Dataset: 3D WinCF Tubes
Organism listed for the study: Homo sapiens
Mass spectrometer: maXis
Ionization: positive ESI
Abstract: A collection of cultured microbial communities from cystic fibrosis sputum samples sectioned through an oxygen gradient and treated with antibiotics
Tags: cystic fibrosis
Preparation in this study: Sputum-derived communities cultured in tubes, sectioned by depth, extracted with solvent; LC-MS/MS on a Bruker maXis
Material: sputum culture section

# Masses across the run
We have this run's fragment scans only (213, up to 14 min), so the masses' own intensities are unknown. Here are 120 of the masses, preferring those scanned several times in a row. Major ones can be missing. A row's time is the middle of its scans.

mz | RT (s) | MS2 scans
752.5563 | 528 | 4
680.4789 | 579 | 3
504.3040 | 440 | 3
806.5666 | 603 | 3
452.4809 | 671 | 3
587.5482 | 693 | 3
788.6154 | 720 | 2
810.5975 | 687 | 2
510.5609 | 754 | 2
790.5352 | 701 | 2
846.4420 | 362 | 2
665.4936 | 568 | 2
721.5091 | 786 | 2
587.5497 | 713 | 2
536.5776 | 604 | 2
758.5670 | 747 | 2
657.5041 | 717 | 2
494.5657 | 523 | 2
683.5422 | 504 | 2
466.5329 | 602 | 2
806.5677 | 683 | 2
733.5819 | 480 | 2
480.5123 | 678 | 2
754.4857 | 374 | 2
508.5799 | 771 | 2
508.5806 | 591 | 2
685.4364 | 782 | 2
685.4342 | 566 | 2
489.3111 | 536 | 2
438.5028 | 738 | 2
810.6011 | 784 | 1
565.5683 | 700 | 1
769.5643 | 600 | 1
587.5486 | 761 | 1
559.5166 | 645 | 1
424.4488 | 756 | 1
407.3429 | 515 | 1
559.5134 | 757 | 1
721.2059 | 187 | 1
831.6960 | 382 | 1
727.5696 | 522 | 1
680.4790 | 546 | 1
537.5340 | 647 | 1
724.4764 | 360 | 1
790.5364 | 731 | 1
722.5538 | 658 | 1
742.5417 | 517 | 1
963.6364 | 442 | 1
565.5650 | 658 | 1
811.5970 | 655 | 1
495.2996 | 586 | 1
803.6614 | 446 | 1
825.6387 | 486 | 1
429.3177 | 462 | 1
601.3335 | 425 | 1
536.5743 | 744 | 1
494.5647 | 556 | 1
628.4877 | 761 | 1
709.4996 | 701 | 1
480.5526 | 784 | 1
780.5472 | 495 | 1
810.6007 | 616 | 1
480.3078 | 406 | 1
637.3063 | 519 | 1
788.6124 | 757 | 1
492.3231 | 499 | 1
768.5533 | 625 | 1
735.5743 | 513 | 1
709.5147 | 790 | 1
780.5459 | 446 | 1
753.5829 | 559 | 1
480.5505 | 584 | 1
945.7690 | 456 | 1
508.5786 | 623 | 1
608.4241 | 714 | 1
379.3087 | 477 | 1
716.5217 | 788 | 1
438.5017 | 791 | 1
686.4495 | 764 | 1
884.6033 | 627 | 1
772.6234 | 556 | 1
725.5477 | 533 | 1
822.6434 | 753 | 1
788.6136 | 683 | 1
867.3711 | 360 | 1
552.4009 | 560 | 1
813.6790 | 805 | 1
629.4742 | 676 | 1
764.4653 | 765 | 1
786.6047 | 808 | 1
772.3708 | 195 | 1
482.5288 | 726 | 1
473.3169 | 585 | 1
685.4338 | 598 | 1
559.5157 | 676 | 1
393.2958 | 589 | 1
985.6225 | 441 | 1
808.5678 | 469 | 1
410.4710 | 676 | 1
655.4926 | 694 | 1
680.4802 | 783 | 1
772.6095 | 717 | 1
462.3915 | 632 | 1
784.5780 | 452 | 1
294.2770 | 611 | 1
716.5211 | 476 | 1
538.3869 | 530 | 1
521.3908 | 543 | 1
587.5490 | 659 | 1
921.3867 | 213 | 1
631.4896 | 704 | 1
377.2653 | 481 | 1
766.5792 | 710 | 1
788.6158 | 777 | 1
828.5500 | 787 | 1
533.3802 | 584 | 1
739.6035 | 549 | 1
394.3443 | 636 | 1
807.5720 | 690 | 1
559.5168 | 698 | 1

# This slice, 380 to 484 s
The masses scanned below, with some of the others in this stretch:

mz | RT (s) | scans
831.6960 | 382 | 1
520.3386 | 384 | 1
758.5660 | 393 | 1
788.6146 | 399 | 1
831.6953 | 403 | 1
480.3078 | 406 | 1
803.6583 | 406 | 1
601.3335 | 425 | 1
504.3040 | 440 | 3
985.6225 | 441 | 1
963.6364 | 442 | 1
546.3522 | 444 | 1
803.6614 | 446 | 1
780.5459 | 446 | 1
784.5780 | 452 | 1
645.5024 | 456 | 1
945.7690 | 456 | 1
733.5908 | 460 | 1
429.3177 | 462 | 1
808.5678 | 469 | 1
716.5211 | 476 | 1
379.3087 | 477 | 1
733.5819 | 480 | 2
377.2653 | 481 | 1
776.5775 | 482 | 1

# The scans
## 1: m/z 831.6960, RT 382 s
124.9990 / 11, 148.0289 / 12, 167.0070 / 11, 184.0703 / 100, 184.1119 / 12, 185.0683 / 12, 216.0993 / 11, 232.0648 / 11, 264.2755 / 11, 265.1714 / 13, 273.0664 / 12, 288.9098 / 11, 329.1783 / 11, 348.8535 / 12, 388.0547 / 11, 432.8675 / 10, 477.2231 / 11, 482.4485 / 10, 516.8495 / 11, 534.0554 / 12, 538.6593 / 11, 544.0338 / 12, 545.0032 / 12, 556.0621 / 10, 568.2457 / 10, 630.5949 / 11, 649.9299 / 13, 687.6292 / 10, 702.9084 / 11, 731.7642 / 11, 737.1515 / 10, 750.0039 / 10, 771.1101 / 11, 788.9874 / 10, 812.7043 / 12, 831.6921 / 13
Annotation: Best ion formula, uncertain: C47H96N2O7P+. A better scan would help confirm this.

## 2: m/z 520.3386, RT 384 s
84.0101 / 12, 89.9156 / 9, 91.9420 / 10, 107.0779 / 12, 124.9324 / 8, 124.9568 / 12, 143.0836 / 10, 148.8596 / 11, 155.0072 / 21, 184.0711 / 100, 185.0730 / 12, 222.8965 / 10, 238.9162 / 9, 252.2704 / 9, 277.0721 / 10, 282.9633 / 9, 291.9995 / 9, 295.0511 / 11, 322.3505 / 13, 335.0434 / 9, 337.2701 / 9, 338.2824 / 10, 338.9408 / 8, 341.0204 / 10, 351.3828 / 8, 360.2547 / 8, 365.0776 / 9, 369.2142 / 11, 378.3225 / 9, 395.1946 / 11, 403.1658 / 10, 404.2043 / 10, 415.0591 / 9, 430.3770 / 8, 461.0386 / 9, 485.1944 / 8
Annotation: A weak lead: LPC 18:2, C26H50NO7P, [M+H]+.

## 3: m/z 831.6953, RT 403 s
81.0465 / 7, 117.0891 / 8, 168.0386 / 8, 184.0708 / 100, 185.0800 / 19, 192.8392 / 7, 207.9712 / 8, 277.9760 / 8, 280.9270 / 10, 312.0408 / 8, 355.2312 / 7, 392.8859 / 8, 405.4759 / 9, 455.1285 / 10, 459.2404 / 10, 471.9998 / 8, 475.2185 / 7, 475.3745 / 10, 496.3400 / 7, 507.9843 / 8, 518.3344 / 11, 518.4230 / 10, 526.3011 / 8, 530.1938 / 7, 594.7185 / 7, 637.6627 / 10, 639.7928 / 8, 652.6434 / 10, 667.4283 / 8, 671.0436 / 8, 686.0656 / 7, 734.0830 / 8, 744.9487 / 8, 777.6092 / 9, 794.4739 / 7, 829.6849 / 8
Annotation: Probably SM 42:0;O4, C47H97N2O8P, as [M+H-H2O]+. (p = 0.74)

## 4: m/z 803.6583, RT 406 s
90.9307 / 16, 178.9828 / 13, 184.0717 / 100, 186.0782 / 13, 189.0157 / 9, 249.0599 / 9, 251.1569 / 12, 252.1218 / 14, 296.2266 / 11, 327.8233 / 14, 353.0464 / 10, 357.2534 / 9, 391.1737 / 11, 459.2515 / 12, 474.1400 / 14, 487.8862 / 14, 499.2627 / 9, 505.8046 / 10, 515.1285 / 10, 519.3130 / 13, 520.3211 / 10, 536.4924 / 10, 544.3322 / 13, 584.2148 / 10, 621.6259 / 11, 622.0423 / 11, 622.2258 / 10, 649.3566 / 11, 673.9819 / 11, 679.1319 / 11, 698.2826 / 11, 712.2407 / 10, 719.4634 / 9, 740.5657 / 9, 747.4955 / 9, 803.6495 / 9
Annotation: Best ion formula, uncertain: C45H92N2O7P+. A better scan would help confirm this. Much of the strong signal is not assigned to this ion.

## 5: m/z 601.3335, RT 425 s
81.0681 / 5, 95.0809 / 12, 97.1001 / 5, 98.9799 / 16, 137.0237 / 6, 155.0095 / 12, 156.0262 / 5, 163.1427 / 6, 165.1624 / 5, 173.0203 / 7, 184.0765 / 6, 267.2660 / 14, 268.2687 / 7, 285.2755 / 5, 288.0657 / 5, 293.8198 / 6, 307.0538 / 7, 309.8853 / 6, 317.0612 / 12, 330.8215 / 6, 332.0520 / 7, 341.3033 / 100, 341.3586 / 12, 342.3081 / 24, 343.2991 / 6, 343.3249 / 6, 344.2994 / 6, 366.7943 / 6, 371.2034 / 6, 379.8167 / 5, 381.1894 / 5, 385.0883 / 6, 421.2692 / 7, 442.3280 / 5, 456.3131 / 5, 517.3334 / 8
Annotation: Probably LPI 18:0, C27H53O12P, as [M+H]+. (p = 0.74)

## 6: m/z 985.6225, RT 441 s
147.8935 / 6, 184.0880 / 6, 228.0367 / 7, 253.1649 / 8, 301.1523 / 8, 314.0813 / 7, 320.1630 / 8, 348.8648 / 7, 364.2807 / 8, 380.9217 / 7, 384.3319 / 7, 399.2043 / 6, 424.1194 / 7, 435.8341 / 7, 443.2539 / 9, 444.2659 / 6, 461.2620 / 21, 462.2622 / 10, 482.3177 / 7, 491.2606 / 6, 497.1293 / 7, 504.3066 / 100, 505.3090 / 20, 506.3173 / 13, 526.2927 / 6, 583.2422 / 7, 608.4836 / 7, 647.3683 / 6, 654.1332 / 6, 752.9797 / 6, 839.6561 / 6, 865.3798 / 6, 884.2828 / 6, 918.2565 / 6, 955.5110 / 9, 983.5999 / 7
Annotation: Best ion formula, uncertain: C46H96N2NaO14P2+. A better scan would help confirm this. (p = 0.69)

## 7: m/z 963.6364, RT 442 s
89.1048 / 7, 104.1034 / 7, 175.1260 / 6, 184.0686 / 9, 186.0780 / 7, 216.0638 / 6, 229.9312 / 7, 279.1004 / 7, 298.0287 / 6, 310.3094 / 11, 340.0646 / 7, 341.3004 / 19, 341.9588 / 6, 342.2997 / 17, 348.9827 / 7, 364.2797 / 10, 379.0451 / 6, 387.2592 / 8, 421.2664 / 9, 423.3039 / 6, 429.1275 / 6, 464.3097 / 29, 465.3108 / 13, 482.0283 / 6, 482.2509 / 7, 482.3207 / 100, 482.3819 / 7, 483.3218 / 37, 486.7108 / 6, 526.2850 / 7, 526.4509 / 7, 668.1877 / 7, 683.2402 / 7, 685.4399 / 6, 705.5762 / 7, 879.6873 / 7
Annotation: Best ion formula, uncertain: C46H97N2O14P2+. A better scan would help confirm this. (p = 0.69)

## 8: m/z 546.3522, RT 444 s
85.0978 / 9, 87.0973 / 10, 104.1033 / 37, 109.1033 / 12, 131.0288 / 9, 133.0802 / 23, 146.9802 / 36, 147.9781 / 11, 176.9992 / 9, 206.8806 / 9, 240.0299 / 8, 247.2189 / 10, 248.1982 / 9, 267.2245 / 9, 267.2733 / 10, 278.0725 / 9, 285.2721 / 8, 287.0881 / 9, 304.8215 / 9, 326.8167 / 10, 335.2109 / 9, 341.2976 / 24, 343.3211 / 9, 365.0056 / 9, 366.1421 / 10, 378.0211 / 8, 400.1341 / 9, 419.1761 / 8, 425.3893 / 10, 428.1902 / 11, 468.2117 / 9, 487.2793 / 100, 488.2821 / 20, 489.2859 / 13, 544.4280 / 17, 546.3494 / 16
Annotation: Precursor loses C3H9N to 487.2793. Assigned ions: 487.2793 C23H45NaO7P+, 146.9802 C2H5NaO4P+. A weak lead: LPC 18:0, C26H54NO7P, [M+Na]+. (p = 0.65)

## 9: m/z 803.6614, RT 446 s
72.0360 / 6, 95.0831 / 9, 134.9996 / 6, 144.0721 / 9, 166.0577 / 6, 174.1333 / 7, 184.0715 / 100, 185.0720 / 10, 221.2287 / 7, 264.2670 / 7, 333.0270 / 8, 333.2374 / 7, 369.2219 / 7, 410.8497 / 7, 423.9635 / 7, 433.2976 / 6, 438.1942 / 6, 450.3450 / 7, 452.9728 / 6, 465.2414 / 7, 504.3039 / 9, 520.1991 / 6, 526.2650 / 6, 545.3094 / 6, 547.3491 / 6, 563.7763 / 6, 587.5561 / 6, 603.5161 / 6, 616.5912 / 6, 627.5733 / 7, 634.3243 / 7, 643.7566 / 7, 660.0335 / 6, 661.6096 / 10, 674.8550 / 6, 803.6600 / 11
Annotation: A weak lead: SM 40:0;O4, C45H93N2O8P, [M+H-H2O]+. (p = 0.57)

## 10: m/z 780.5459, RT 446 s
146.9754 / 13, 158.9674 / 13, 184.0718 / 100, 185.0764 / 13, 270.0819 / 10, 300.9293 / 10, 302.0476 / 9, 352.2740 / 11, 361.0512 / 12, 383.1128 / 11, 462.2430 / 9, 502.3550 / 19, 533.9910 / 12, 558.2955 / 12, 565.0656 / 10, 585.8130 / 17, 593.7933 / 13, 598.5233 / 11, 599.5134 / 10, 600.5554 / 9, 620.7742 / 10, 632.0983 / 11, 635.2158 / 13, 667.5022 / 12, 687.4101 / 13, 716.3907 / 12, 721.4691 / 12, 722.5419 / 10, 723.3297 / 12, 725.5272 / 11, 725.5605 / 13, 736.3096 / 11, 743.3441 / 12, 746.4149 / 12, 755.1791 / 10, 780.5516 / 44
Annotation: Precursor loses C3H9N to 721.4691. Best ion formula, uncertain: C44H79NO8P+. A better scan would help confirm this.

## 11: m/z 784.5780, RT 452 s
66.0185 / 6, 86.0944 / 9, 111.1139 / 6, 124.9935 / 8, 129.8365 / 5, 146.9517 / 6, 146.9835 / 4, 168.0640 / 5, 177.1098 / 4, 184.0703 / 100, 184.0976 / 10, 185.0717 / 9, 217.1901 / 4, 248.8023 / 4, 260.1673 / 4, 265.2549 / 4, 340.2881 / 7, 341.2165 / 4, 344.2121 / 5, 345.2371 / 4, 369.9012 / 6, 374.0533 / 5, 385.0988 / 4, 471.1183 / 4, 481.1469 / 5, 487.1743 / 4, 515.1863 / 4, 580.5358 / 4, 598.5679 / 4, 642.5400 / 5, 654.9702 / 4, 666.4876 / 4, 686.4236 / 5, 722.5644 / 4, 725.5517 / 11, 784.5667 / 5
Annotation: Best ion formula, uncertain: C44H83NO8P+. A better scan would help confirm this.

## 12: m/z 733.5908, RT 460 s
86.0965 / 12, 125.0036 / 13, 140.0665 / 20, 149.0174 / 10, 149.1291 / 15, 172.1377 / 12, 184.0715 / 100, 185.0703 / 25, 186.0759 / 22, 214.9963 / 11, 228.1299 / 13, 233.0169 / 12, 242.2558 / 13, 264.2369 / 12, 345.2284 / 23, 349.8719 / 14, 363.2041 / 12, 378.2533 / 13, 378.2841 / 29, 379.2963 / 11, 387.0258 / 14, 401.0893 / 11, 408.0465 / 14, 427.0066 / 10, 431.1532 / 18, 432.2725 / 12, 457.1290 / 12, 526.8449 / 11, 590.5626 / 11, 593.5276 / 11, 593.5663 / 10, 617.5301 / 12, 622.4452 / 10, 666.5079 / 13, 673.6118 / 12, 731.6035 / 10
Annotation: Best ion formula, uncertain: C40H82N2O7P+. A better scan would help confirm this.

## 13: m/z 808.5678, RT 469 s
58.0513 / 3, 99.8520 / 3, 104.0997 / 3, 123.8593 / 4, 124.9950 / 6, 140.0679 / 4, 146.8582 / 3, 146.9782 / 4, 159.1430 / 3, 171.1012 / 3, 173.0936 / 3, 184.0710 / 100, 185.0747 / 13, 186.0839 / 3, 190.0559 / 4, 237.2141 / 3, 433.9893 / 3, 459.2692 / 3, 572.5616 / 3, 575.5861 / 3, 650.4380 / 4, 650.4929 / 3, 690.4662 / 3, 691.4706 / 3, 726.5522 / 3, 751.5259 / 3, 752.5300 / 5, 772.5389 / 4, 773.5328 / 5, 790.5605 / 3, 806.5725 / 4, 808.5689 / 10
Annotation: Best ion formula, uncertain: C42H83NO11P+. (p = 0.81) Class: Glycerophospholipids.

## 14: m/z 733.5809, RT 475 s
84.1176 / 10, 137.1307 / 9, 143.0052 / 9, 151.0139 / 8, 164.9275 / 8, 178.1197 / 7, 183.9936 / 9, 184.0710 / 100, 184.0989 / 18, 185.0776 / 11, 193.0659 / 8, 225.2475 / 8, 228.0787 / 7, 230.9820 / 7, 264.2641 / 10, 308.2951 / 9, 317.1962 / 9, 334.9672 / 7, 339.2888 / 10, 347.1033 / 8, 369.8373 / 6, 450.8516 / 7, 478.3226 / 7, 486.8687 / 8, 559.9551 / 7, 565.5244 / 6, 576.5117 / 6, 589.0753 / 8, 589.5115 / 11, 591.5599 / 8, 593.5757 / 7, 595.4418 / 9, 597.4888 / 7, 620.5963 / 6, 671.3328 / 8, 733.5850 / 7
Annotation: A weak lead: PC O-32:2, C40H78NO7P, [M+NH4]+. A better scan would help confirm this. (p = 0.69)

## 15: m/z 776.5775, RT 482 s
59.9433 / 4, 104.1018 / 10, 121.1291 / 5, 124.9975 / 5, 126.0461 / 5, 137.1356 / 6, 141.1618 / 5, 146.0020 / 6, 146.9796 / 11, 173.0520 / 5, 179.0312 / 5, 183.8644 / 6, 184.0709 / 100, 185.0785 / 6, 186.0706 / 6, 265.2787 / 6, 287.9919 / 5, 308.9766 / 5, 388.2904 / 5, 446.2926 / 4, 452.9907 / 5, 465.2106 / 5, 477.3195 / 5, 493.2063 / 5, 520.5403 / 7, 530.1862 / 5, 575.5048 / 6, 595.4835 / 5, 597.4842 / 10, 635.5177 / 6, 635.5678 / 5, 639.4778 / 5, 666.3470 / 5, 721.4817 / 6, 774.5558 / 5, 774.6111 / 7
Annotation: Probably PC 34:1;O, C42H82NO9P, as [M+H]+. (p = 0.74)

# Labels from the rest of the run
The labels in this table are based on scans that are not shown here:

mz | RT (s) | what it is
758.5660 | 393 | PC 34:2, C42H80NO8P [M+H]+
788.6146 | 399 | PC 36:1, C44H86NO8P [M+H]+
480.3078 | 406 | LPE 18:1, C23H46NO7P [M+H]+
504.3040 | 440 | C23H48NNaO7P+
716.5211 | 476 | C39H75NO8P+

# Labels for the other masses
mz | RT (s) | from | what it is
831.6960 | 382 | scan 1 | tentatively C47H96N2O7P+
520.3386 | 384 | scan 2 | tentatively LPC 18:2, C26H50NO7P [M+H]+
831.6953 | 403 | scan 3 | likely SM 42:0;O4, C47H97N2O8P [M+H-H2O]+
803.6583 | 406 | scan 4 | tentatively C45H92N2O7P+ (the spectrum may be mixed)
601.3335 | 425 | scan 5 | likely LPI 18:0, C27H53O12P [M+H]+
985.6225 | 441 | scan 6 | tentatively C46H96N2NaO14P2+
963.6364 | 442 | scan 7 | tentatively C46H97N2O14P2+
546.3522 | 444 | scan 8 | tentatively LPC 18:0, C26H54NO7P [M+Na]+
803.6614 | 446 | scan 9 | tentatively SM 40:0;O4, C45H93N2O8P [M+H-H2O]+
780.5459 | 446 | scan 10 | tentatively C44H79NO8P+
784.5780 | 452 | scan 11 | tentatively C44H83NO8P+
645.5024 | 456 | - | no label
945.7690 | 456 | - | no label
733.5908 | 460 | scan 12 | tentatively C40H82N2O7P+
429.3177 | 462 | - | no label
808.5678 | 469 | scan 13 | tentatively C42H83NO11P+
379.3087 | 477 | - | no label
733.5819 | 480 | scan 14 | tentatively PC O-32:2, C40H78NO7P [M+NH4]+
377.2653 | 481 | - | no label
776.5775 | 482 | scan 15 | likely PC 34:1;O, C42H82NO9P [M+H]+